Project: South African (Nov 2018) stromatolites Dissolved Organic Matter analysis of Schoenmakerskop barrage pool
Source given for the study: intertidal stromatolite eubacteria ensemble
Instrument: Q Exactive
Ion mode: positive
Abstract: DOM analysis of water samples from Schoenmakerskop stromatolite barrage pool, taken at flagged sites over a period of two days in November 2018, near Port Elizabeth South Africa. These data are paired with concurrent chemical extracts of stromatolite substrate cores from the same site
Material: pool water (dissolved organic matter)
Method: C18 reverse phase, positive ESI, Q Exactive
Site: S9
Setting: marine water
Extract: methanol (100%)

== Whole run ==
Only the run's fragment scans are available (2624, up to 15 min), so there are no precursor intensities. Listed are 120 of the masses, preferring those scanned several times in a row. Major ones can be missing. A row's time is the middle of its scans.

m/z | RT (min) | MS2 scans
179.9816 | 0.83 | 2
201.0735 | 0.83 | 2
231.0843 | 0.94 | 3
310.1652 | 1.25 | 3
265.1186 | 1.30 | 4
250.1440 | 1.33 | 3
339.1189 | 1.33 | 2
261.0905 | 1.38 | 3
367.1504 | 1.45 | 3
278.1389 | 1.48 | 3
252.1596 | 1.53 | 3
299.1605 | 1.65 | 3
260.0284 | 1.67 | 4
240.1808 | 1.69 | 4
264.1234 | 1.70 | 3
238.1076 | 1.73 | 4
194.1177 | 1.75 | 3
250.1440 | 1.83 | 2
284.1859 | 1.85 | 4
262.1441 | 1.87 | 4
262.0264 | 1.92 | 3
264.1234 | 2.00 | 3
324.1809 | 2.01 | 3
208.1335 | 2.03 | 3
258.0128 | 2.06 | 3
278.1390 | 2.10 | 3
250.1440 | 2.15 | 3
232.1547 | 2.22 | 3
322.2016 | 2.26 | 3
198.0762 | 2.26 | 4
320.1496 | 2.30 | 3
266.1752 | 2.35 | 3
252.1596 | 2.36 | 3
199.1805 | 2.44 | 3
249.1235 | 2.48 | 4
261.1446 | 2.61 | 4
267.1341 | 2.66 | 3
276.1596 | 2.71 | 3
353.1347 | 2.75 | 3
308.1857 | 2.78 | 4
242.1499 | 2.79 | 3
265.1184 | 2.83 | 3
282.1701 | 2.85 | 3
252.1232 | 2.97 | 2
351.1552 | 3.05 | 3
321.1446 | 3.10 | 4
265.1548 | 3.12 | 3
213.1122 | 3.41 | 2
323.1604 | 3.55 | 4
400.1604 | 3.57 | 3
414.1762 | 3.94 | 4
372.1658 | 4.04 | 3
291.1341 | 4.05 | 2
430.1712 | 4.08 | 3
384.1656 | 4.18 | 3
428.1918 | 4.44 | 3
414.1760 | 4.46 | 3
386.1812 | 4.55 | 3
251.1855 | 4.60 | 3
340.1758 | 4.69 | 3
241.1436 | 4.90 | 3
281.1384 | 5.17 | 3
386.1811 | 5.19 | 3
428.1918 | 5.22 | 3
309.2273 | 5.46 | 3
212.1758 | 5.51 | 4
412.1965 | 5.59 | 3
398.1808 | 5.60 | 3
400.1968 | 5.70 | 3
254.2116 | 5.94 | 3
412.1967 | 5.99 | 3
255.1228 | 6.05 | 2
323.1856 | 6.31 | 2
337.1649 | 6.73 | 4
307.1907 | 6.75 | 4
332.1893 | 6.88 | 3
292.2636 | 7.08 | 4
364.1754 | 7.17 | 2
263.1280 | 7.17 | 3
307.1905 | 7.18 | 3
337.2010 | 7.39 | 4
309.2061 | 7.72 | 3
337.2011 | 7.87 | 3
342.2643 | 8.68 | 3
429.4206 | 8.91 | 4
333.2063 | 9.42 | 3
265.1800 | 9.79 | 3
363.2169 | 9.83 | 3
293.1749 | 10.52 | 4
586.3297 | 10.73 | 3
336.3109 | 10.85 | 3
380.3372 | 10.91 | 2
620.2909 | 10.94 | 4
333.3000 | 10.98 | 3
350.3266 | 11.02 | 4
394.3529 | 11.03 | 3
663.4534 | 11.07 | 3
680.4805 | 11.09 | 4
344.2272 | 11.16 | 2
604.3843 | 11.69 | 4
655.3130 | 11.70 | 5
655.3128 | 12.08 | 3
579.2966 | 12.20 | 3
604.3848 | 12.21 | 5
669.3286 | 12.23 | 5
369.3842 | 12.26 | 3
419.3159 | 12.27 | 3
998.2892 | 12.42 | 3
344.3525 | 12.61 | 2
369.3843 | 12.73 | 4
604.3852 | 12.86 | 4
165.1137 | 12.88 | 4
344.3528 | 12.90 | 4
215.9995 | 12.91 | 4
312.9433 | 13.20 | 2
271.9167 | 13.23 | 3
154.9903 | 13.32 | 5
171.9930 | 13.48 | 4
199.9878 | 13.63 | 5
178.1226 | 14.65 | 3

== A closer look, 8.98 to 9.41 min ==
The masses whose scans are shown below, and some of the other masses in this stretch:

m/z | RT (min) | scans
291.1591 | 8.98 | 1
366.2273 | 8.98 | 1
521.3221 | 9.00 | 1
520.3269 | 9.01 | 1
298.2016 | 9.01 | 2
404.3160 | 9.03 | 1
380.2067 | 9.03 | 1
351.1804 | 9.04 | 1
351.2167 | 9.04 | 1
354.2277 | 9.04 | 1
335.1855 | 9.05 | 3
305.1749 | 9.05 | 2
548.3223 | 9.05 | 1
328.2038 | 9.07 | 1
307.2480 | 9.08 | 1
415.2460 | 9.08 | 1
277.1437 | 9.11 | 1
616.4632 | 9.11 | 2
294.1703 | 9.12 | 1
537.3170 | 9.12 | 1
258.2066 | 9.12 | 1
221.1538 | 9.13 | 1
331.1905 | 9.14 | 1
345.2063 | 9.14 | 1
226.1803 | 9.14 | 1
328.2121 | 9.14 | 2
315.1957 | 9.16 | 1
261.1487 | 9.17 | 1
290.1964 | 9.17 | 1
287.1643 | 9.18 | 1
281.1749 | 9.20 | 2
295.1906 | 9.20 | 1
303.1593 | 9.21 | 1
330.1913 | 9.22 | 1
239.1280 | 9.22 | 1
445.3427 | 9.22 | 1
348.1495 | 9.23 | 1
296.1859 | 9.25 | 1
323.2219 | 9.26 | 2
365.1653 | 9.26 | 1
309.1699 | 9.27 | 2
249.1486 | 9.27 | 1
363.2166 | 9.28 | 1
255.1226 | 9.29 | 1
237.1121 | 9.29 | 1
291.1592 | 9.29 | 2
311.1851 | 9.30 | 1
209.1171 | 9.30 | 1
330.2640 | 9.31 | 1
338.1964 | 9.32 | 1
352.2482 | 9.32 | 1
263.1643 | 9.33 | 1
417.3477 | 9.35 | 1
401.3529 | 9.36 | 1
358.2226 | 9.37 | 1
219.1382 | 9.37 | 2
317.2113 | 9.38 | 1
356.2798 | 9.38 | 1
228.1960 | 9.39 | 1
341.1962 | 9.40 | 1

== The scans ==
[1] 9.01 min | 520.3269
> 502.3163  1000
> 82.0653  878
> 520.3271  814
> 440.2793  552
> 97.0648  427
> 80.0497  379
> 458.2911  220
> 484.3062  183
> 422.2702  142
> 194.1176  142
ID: The ion is C29H46NO7+. Estimated probability 1.00.
Annotated peaks:
- 80.0497: C5H6N+
- 82.0653: C5H8N+
- 97.0648: C6H9O+
- 194.1176: C11H16NO2+
- 422.2702: C27H36NO3+
- 440.2793: C27H38NO4+
- 458.2911: C27H40NO5+
- 484.3062: C29H42NO5+
- 502.3163: C29H44NO6+
- 520.3271: C29H46NO7+ precursor

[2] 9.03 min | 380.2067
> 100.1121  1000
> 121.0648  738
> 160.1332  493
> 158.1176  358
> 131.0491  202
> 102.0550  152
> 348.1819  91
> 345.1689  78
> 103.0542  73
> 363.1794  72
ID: The ion is C20H30NO6+. Estimated probability 0.96.
Annotated peaks:
- 100.1121: C6H14N+
- 102.0550: C4H8NO2+
- 103.0542: C8H7+
- 121.0648: C8H9O+
- 131.0491: C9H7O+
- 158.1176: C8H16NO2+
- 160.1332: C8H18NO2+
- 345.1689: C20H25O5+
- 363.1794: C20H27O6+

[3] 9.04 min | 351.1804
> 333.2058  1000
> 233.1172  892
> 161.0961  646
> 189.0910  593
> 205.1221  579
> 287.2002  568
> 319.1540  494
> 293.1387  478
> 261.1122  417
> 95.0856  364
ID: Tentative composition C19H27O6+. Estimated probability 0.78.
Annotated peaks:
- 95.0856: C7H11+
- 161.0961: C11H13O+
- 189.0910: C12H13O2+
- 205.1221: C13H17O2+
- 233.1172: C14H17O3+
- 261.1122: C15H17O4+
- 293.1387: C16H21O5+
- 319.1540: C18H23O5+

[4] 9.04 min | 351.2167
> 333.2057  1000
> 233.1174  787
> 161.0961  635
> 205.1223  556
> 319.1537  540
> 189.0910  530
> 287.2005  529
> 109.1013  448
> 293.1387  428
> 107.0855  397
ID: The ion is C20H31O5+. Estimated probability 1.00.
Annotated peaks:
- 107.0855: C8H11+
- 109.1013: C8H13+
- 161.0961: C11H13O+
- 189.0910: C12H13O2+
- 205.1223: C13H17O2+
- 233.1174: C14H17O3+
- 287.2005: C19H27O2+
- 293.1387: C16H21O5+
- 333.2057: C20H29O4+

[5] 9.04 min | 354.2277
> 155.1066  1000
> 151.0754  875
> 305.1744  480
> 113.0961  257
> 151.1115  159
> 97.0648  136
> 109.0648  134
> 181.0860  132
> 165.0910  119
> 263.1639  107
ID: Likely formula C19H28O5 ([M+NH4]+, ion C19H32NO5+). Estimated probability 0.99.
Annotated peaks:
- 97.0648: C6H9O+
- 109.0648: C7H9O+
- 113.0961: C7H13O+
- 151.0754: C9H11O2+
- 151.1115: C10H15O+
- 155.1066: C9H15O2+
- 165.0910: C10H13O2+
- 181.0860: C10H13O3+
- 263.1639: C16H23O3+
- 305.1744: C18H25O4+

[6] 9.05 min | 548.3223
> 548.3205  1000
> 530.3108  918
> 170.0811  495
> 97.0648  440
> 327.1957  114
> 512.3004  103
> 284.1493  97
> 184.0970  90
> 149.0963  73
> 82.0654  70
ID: The ion is C30H46NO8+. Estimated probability 0.98.
Annotated peaks:
- 82.0654: C5H8N+
- 97.0648: C6H9O+
- 149.0963: C10H13O+
- 170.0811: C8H12NO3+
- 184.0970: C9H14NO3+
- 284.1493: C14H22NO5+
- 327.1957: C21H27O3+
- 512.3004: C30H42NO6+
- 530.3108: C30H44NO7+
- 548.3205: C30H46NO8+ precursor

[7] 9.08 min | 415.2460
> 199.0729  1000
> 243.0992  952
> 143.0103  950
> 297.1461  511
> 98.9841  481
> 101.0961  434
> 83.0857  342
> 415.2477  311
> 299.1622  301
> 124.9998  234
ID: [M+H]+ of C18H39O8P; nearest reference CCCCOCCOP(=O)(OCCOCCCC)OCCOCCC(C)O, or a close isomer.
Annotated peaks:
- 83.0857: C6H11+
- 98.9841: H4O4P+
- 101.0961: C6H13O+
- 124.9998: C2H6O4P+
- 143.0103: C2H8O5P+
- 199.0729: C6H16O5P+
- 243.0992: C8H20O6P+
- 297.1461: C12H26O6P+
- 299.1622: C12H28O6P+
- 415.2477: C18H40O8P+ precursor

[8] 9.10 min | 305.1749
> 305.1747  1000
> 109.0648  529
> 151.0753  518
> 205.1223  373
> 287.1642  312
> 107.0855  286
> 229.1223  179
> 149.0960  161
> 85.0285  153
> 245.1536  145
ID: The ion is C18H25O4+. Estimated probability 0.99.
Annotated peaks:
- 85.0285: C4H5O2+
- 107.0855: C8H11+
- 109.0648: C7H9O+
- 149.0960: C10H13O+
- 151.0753: C9H11O2+
- 205.1223: C13H17O2+
- 229.1223: C15H17O2+
- 245.1536: C16H21O2+
- 287.1642: C18H23O3+
- 305.1747: C18H25O4+ precursor

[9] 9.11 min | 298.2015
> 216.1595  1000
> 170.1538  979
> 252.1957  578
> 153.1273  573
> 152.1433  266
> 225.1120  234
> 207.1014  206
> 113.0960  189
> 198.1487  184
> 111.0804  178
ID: Likely formula C16H27NO4 ([M+H]+, ion C16H28NO4+). Estimated probability 0.96.
Annotated peaks:
- 111.0804: C7H11O+
- 113.0960: C7H13O+
- 152.1433: C10H18N+
- 153.1273: C10H17O+
- 170.1538: C10H20NO+
- 198.1487: C11H20NO2+
- 216.1595: C11H22NO3+
- 225.1120: C12H17O4+
- 252.1957: C15H26NO2+

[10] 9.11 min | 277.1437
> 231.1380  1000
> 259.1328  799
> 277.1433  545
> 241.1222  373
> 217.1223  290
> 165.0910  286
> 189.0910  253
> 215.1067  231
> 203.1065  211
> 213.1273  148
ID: The ion is C16H21O4+. Estimated probability 1.00.
Annotated peaks:
- 165.0910: C10H13O2+
- 189.0910: C12H13O2+
- 203.1065: C13H15O2+
- 213.1273: C15H17O+
- 215.1067: C14H15O2+
- 217.1223: C14H17O2+
- 231.1380: C15H19O2+
- 241.1222: C16H17O2+
- 259.1328: C16H19O3+
- 277.1433: C16H21O4+ precursor

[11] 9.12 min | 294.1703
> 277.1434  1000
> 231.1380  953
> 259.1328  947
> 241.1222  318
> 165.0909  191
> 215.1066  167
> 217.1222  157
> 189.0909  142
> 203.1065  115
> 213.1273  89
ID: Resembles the [M+NH4]+ spectrum of Ambrosic acid (C=C(C(=O)O)C1CC2(C)C(=O)CCC23OC1CC3C, m/z 282.1700); the precursor differs by +C. 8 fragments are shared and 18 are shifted. Formula C16H20O4, [M+NH4]+. Treat the relationship as a lead only.
Annotated peaks:
- 189.0909: C12H13O2+
- 213.1273: C15H17O+
- 231.1380: C15H19O2+
- 241.1222: C16H17O2+
- 259.1328: C16H19O3+
- 277.1434: C16H21O4+

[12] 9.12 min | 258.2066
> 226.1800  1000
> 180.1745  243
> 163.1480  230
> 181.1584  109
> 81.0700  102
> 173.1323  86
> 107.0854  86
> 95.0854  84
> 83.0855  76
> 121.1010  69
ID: Likely formula C14H27NO3 ([M+H]+, ion C14H28NO3+). Estimated probability 0.99.
Possible structures for C14H27NO3 [M+H]+ (probability):
- COC(=O)CCCCCCCCCCCC(N)=O (in silico) 0.09
- 14-amino-14-oxotetradecanoic acid, NC(=O)CCCCCCCCCCCCC(=O)O (in silico) 0.03
- none of these 0.88
Annotated peaks:
- 81.0700: C6H9+
- 83.0855: C6H11+
- 95.0854: C7H11+
- 107.0854: C8H11+
- 121.1010: C9H13+
- 163.1480: C12H19+
- 173.1323: C13H17+
- 180.1745: C12H22N+
- 181.1584: C12H21O+
- 226.1800: C13H24NO2+

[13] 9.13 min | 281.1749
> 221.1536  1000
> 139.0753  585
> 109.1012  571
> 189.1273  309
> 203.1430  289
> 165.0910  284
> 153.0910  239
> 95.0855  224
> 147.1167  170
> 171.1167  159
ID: Likely formula C16H24O4 ([M+H]+, ion C16H25O4+). Estimated probability 0.96.
Annotated peaks:
- 95.0855: C7H11+
- 109.1012: C8H13+
- 139.0753: C8H11O2+
- 147.1167: C11H15+
- 153.0910: C9H13O2+
- 165.0910: C10H13O2+
- 171.1167: C13H15+
- 189.1273: C13H17O+
- 203.1430: C14H19O+
- 221.1536: C14H21O2+

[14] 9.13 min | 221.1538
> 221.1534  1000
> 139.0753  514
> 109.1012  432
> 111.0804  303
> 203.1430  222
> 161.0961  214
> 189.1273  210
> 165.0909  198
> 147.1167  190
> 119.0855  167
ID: The ion is C14H21O2+. Estimated probability 1.00.
Annotated peaks:
- 109.1012: C8H13+
- 111.0804: C7H11O+
- 119.0855: C9H11+
- 139.0753: C8H11O2+
- 147.1167: C11H15+
- 161.0961: C11H13O+
- 165.0909: C10H13O2+
- 189.1273: C13H17O+
- 203.1430: C14H19O+
- 221.1534: C14H21O2+ precursor

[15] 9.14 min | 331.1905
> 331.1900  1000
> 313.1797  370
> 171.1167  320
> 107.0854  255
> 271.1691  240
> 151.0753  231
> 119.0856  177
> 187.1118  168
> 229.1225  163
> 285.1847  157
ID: The ion is C20H27O4+. Estimated probability 1.00.
Annotated peaks:
- 107.0854: C8H11+
- 119.0856: C9H11+
- 151.0753: C9H11O2+
- 171.1167: C13H15+
- 187.1118: C13H15O+
- 229.1225: C15H17O2+
- 271.1691: C18H23O2+
- 285.1847: C19H25O2+
- 313.1797: C20H25O3+
- 331.1900: C20H27O4+ precursor

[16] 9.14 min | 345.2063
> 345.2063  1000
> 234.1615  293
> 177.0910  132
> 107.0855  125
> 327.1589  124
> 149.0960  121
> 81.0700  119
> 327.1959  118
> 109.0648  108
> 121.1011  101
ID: The ion is C21H29O4+. Estimated probability 1.00.
Annotated peaks:
- 81.0700: C6H9+
- 107.0855: C8H11+
- 109.0648: C7H9O+
- 121.1011: C9H13+
- 149.0960: C10H13O+
- 177.0910: C11H13O2+
- 234.1615: C15H22O2+•
- 327.1959: C21H27O3+
- 345.2063: C21H29O4+ precursor

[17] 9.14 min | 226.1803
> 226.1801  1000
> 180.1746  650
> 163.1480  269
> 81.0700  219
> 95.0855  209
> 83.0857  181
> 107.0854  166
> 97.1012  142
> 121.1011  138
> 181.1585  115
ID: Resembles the [M+H-H2O]+ spectrum of Brassylic acid (O=C(O)CCCCCCCCCCCC(=O)O, m/z 227.1642); the precursor differs by +HN -O. (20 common, 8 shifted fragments) Ion formula C13H24NO2+. Likely change: O replaced by NH (such as acid to amide). The scaffold is a hypothesis.
Annotated peaks:
- 81.0700: C6H9+
- 83.0857: C6H11+
- 95.0855: C7H11+
- 97.1012: C7H13+
- 107.0854: C8H11+
- 121.1011: C9H13+
- 163.1480: C12H19+
- 180.1746: C12H22N+
- 181.1585: C12H21O+
- 226.1801: C13H24NO2+ precursor

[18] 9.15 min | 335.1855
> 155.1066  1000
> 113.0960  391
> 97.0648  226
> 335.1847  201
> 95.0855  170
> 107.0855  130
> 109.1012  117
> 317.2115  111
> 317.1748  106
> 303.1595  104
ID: The ion is C19H27O5+. Estimated probability 0.99.
Annotated peaks:
- 95.0855: C7H11+
- 97.0648: C6H9O+
- 107.0855: C8H11+
- 109.1012: C8H13+
- 113.0960: C7H13O+
- 155.1066: C9H15O2+
- 303.1595: C18H23O4+
- 317.1748: C19H25O4+
- 335.1847: C19H27O5+ precursor

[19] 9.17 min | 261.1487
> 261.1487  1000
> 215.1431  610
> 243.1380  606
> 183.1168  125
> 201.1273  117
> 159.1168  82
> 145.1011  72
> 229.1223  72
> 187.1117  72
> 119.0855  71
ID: The ion is C16H21O3+. Estimated probability 1.00.
Annotated peaks:
- 119.0855: C9H11+
- 145.1011: C11H13+
- 159.1168: C12H15+
- 183.1168: C14H15+
- 187.1117: C13H15O+
- 201.1273: C14H17O+
- 215.1431: C15H19O+
- 229.1223: C15H17O2+
- 243.1380: C16H19O2+
- 261.1487: C16H21O3+ precursor

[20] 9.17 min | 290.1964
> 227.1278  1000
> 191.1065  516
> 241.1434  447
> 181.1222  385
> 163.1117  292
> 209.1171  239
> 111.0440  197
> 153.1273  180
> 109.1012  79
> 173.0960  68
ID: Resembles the [M+NH4]+ spectrum of 4-Oxododecanedioic acid (O=C(O)CCCCCCCC(=O)CCC(=O)O, m/z 262.1649); the precursor differs by +C2H4. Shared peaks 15, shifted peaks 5. That gives C14H24O5 ([M+NH4]+). The formula is firmer than the structure.
Annotated peaks:
- 109.1012: C8H13+
- 111.0440: C6H7O2+
- 153.1273: C10H17O+
- 163.1117: C11H15O+
- 173.0960: C12H13O+
- 181.1222: C11H17O2+
- 191.1065: C12H15O2+
- 209.1171: C12H17O3+
- 227.1278: C12H19O4+

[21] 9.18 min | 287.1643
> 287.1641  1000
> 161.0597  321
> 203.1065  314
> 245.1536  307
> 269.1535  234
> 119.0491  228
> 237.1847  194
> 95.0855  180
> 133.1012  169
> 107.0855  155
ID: The ion is C18H23O3+. Estimated probability 0.97.
Annotated peaks:
- 95.0855: C7H11+
- 107.0855: C8H11+
- 119.0491: C8H7O+
- 133.1012: C10H13+
- 161.0597: C10H9O2+
- 203.1065: C13H15O2+
- 245.1536: C16H21O2+
- 269.1535: C18H21O2+
- 287.1641: C18H23O3+ precursor

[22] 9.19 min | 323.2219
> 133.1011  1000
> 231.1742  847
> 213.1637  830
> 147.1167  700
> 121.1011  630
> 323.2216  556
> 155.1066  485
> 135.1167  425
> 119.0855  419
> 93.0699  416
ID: The ion is C19H31O4+. Estimated probability 1.00.
Annotated peaks:
- 93.0699: C7H9+
- 119.0855: C9H11+
- 121.1011: C9H13+
- 133.1011: C10H13+
- 135.1167: C10H15+
- 147.1167: C11H15+
- 155.1066: C9H15O2+
- 213.1637: C16H21+
- 231.1742: C16H23O+
- 323.2216: C19H31O4+ precursor

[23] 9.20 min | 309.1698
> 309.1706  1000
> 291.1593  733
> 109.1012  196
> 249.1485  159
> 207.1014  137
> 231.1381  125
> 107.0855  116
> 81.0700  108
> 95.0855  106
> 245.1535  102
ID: The ion is C17H25O5+. Estimated probability 0.99.
Annotated peaks:
- 81.0700: C6H9+
- 95.0855: C7H11+
- 107.0855: C8H11+
- 109.1012: C8H13+
- 207.1014: C12H15O3+
- 231.1381: C15H19O2+
- 245.1535: C16H21O2+
- 249.1485: C15H21O3+
- 291.1593: C17H23O4+
- 309.1706: C17H25O5+ precursor

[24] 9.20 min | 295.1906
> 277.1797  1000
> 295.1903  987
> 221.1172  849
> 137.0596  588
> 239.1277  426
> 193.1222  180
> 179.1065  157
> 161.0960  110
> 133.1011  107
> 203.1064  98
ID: Likely formula C17H26O4 ([M+H]+, ion C17H27O4+). Estimated probability 0.98.
Possible structures for C17H26O4 [M+H]+ (probability):
- CC(C)(C)C1=CC(O)(CCC(=O)O)C=C(C(C)(C)C)C1=O 0.15
- none of these 0.85
Annotated peaks:
- 133.1011: C10H13+
- 137.0596: C8H9O2+
- 161.0960: C11H13O+
- 179.1065: C11H15O2+
- 193.1222: C12H17O2+
- 221.1172: C13H17O3+
- 239.1277: C13H19O4+
- 277.1797: C17H25O3+
- 295.1903: C17H27O4+ precursor

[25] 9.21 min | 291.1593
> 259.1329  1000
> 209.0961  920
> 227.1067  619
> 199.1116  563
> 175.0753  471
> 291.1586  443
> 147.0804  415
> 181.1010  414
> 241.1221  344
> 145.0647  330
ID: The ion is C17H23O4+. Estimated probability 0.99.
Annotated peaks:
- 145.0647: C10H9O+
- 147.0804: C10H11O+
- 175.0753: C11H11O2+
- 181.1010: C14H13+
- 199.1116: C14H15O+
- 209.0961: C15H13O+
- 227.1067: C15H15O2+
- 241.1221: C16H17O2+
- 259.1329: C16H19O3+
- 291.1586: C17H23O4+ precursor

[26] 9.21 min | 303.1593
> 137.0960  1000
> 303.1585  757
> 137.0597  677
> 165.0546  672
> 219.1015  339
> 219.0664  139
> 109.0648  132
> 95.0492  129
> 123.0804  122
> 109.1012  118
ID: The ion is C18H23O4+. Estimated probability 1.00.
Annotated peaks:
- 95.0492: C6H7O+
- 109.0648: C7H9O+
- 109.1012: C8H13+
- 123.0804: C8H11O+
- 137.0597: C8H9O2+
- 137.0960: C9H13O+
- 165.0546: C9H9O3+
- 219.1015: C13H15O3+
- 303.1585: C18H23O4+ precursor

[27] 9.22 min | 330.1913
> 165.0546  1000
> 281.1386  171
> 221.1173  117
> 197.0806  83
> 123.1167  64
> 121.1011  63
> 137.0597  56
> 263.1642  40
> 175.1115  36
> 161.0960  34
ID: Likely formula C16H24O6 ([M+NH4]+, ion C16H28NO6+). Estimated probability 0.99.
Possible structures for C16H24O6 [M+NH4]+ (probability):
- Murranofuran A, CCC(C)(C(=O)OC)C(=O)C1=COC(OC)C1C(C)C(C)=O 0.11
- none of these 0.89
Annotated peaks:
- 121.1011: C9H13+
- 123.1167: C9H15+
- 137.0597: C8H9O2+
- 165.0546: C9H9O3+
- 197.0806: C10H13O4+
- 221.1173: C13H17O3+
- 281.1386: C15H21O5+

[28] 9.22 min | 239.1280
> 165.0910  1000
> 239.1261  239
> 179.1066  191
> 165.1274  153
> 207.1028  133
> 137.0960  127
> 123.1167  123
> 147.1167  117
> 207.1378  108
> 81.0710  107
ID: The ion is C13H19O4+. Estimated probability 1.00.
Annotated peaks:
- 123.1167: C9H15+
- 137.0960: C9H13O+
- 147.1167: C11H15+
- 165.0910: C10H13O2+
- 165.1274: C11H17O+
- 179.1066: C11H15O2+
- 239.1261: C13H19O4+ precursor

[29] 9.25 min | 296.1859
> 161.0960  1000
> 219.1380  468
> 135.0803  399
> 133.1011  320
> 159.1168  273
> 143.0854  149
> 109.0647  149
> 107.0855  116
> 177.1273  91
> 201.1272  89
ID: The ion is C16H26NO4+. Estimated probability 1.00.
Annotated peaks:
- 107.0855: C8H11+
- 109.0647: C7H9O+
- 133.1011: C10H13+
- 135.0803: C9H11O+
- 143.0854: C11H11+
- 159.1168: C12H15+
- 161.0960: C11H13O+
- 177.1273: C12H17O+
- 201.1272: C14H17O+
- 219.1380: C14H19O2+

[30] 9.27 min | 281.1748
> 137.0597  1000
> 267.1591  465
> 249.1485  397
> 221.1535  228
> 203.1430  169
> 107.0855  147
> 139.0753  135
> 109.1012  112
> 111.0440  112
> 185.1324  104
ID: Likely formula C16H24O4 ([M+H]+, ion C16H25O4+). Estimated probability 0.90.
Annotated peaks:
- 107.0855: C8H11+
- 109.1012: C8H13+
- 111.0440: C6H7O2+
- 137.0597: C8H9O2+
- 139.0753: C8H11O2+
- 185.1324: C14H17+
- 203.1430: C14H19O+
- 221.1535: C14H21O2+
- 249.1485: C15H21O3+
- 267.1591: C15H23O4+

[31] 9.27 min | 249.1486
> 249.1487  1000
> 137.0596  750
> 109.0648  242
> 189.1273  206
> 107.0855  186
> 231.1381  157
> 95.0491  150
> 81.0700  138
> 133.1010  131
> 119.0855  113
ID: The ion is C15H21O3+. Estimated probability 1.00.
Annotated peaks:
- 81.0700: C6H9+
- 95.0491: C6H7O+
- 107.0855: C8H11+
- 109.0648: C7H9O+
- 119.0855: C9H11+
- 133.1010: C10H13+
- 137.0596: C8H9O2+
- 189.1273: C13H17O+
- 231.1381: C15H19O2+
- 249.1487: C15H21O3+ precursor

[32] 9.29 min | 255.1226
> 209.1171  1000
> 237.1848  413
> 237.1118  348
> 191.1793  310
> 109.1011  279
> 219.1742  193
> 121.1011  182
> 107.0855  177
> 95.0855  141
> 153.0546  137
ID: Likely formula C13H18O5 ([M+H]+, ion C13H19O5+). Estimated probability 0.98.
Annotated peaks:
- 95.0855: C7H11+
- 107.0855: C8H11+
- 109.1011: C8H13+
- 121.1011: C9H13+
- 153.0546: C8H9O3+
- 209.1171: C12H17O3+
- 237.1118: C13H17O4+

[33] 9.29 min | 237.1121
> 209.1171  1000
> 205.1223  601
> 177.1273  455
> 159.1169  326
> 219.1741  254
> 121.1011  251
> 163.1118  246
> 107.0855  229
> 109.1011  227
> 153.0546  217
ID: Elutes with scan 32, and together they fit one molecule, C13H18O5, as [M+H]+ there and [M+H-H2O]+ here. That would make the ion C13H17O4+.
Annotated peaks:
- 107.0855: C8H11+
- 109.1011: C8H13+
- 121.1011: C9H13+
- 153.0546: C8H9O3+
- 159.1169: C12H15+
- 163.1118: C11H15O+
- 209.1171: C12H17O3+

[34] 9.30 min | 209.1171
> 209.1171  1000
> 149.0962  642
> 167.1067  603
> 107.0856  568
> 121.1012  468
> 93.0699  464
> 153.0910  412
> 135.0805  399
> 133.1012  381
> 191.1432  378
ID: The ion is C12H17O3+. Estimated probability 1.00.
Annotated peaks:
- 93.0699: C7H9+
- 107.0856: C8H11+
- 121.1012: C9H13+
- 133.1012: C10H13+
- 135.0805: C9H11O+
- 149.0962: C10H13O+
- 153.0910: C9H13O2+
- 167.1067: C10H15O2+
- 209.1171: C12H17O3+ precursor

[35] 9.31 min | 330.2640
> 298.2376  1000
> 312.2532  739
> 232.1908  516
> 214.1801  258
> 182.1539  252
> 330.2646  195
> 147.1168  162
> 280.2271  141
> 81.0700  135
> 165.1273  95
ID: Likely formula C18H35NO4 ([M+H]+, ion C18H36NO4+). Estimated probability 0.97.
Annotated peaks:
- 81.0700: C6H9+
- 147.1168: C11H15+
- 165.1273: C11H17O+
- 182.1539: C11H20NO+
- 214.1801: C12H24NO2+
- 232.1908: C12H26NO3+
- 280.2271: C17H30NO2+
- 298.2376: C17H32NO3+
- 312.2532: C18H34NO3+
- 330.2646: C18H36NO4+ precursor

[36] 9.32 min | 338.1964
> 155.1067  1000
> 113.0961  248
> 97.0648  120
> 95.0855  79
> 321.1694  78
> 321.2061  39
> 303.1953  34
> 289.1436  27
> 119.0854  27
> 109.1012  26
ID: The ion is C18H28NO5+. Estimated probability 0.97.
Annotated peaks:
- 95.0855: C7H11+
- 97.0648: C6H9O+
- 113.0961: C7H13O+
- 155.1067: C9H15O2+
- 321.1694: C18H25O5+

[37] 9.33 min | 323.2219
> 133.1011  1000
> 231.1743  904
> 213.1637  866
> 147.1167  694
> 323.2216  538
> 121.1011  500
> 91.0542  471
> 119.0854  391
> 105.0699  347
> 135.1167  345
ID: The ion is C19H31O4+. Estimated probability 1.00.
Annotated peaks:
- 91.0542: C7H7+
- 105.0699: C8H9+
- 119.0854: C9H11+
- 121.1011: C9H13+
- 133.1011: C10H13+
- 135.1167: C10H15+
- 147.1167: C11H15+
- 213.1637: C16H21+
- 231.1743: C16H23O+
- 323.2216: C19H31O4+ precursor

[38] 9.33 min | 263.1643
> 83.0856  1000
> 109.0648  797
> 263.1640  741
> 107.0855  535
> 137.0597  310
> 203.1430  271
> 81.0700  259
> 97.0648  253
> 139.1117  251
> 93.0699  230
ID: The ion is C16H23O3+. Estimated probability 1.00.
Annotated peaks:
- 81.0700: C6H9+
- 83.0856: C6H11+
- 93.0699: C7H9+
- 97.0648: C6H9O+
- 107.0855: C8H11+
- 109.0648: C7H9O+
- 137.0597: C8H9O2+
- 139.1117: C9H15O+
- 203.1430: C14H19O+
- 263.1640: C16H23O3+ precursor

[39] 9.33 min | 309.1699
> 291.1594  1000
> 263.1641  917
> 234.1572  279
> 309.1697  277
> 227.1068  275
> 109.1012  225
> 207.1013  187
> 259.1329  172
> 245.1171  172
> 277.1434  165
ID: The ion is C17H25O5+. Estimated probability 1.00.
Annotated peaks:
- 109.1012: C8H13+
- 207.1013: C12H15O3+
- 227.1068: C15H15O2+
- 245.1171: C15H17O3+
- 259.1329: C16H19O3+
- 263.1641: C16H23O3+
- 277.1434: C16H21O4+
- 291.1594: C17H23O4+
- 309.1697: C17H25O5+ precursor

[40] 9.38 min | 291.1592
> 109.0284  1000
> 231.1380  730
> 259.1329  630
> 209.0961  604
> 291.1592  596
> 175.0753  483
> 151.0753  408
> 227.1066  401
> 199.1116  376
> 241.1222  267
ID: The ion is C17H23O4+. Estimated probability 1.00.
Annotated peaks:
- 109.0284: C6H5O2+
- 151.0753: C9H11O2+
- 175.0753: C11H11O2+
- 199.1116: C14H15O+
- 209.0961: C15H13O+
- 227.1066: C15H15O2+
- 231.1380: C15H19O2+
- 241.1222: C16H17O2+
- 259.1329: C16H19O3+
- 291.1592: C17H23O4+ precursor

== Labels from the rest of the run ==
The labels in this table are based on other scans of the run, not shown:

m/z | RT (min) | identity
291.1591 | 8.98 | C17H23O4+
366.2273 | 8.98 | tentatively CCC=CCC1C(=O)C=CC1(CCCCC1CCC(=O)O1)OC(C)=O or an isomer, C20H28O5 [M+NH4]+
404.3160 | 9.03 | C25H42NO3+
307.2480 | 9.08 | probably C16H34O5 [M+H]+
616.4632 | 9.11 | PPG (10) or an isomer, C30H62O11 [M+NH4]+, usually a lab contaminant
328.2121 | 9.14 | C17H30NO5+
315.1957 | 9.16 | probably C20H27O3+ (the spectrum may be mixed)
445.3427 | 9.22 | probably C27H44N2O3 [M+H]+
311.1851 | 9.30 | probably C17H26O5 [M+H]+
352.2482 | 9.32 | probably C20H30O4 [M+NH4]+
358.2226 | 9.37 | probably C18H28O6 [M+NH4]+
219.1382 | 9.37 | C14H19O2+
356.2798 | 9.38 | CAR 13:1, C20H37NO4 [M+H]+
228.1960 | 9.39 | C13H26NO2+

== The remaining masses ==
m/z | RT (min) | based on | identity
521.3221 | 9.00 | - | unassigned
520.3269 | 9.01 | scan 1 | C29H46NO7+
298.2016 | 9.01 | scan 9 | probably C16H27NO4 [M+H]+
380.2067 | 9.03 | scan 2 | C20H30NO6+
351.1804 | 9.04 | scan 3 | tentatively C19H27O6+
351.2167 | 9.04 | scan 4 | C20H31O5+
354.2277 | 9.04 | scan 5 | probably C19H28O5 [M+NH4]+
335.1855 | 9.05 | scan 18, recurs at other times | C19H27O5+ (perhaps background, or a peak's tail)
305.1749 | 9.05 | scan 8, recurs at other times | C18H25O4+ (perhaps background, or a peak's tail)
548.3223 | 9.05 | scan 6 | C30H46NO8+
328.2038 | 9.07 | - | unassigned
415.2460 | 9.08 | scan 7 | tentatively CCCCOCCOP(=O)(OCCOCCCC)OCCOCCC(C)O or an isomer, C18H39O8P [M+H]+, usually a lab contaminant
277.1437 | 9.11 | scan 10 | C16H21O4+
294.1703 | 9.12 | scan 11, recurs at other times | probably C16H20O4 [M+NH4]+ (perhaps background, or a peak's tail)
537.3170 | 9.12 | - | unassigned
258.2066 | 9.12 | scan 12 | probably C14H27NO3 [M+H]+
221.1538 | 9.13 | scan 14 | C14H21O2+
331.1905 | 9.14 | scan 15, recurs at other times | C20H27O4+ (perhaps background, or a peak's tail)
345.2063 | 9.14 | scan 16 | C21H29O4+
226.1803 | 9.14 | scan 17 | C13H24NO2+
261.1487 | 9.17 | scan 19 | C16H21O3+
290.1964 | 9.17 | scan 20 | probably C14H24O5 [M+NH4]+
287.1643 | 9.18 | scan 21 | C18H23O3+
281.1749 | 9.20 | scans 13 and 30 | probably C16H24O4 [M+H]+
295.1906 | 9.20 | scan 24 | probably C17H26O4 [M+H]+
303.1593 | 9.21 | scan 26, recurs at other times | C18H23O4+ (perhaps background, or a peak's tail)
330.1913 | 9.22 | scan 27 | probably C16H24O6 [M+NH4]+
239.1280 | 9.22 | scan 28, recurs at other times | C13H19O4+ (perhaps background, or a peak's tail)
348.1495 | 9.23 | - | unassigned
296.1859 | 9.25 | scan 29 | C16H26NO4+
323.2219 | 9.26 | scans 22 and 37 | C19H31O4+
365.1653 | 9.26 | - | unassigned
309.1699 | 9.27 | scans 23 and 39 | C17H25O5+
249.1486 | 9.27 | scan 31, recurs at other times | C15H21O3+ (perhaps background, or a peak's tail)
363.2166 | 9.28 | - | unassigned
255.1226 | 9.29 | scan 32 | probably C13H18O5 [M+H]+
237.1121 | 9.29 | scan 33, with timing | probably [M+H-H2O]+ of the molecule that gives 255.1226 (C13H18O5)
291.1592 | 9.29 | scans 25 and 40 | C17H23O4+
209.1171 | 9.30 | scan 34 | C12H17O3+
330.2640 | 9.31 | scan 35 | probably C18H35NO4 [M+H]+
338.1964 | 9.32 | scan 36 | C18H28NO5+
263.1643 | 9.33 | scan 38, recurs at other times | C16H23O3+ (perhaps background, or a peak's tail)
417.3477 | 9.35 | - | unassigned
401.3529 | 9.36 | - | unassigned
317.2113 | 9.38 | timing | probably [M+H-H2O]+ of the molecule that gives 352.2482 (C20H30O4)
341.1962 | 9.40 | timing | probably [M+H]+ of the molecule that gives 358.2226 (C18H28O6)

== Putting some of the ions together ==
- At 9.29 min, 2 masses probably come from one molecule, C13H18O5: 255.1226 [M+H]+ and 237.1121 [M+H-H2O]+.
- At 9.32 min, 2 masses probably come from one molecule, C20H30O4: 352.2482 [M+NH4]+ and 317.2113 [M+H-H2O]+.
- At 9.37 min, 2 masses probably come from one molecule, C18H28O6: 358.2226 [M+NH4]+ and 341.1962 [M+H]+.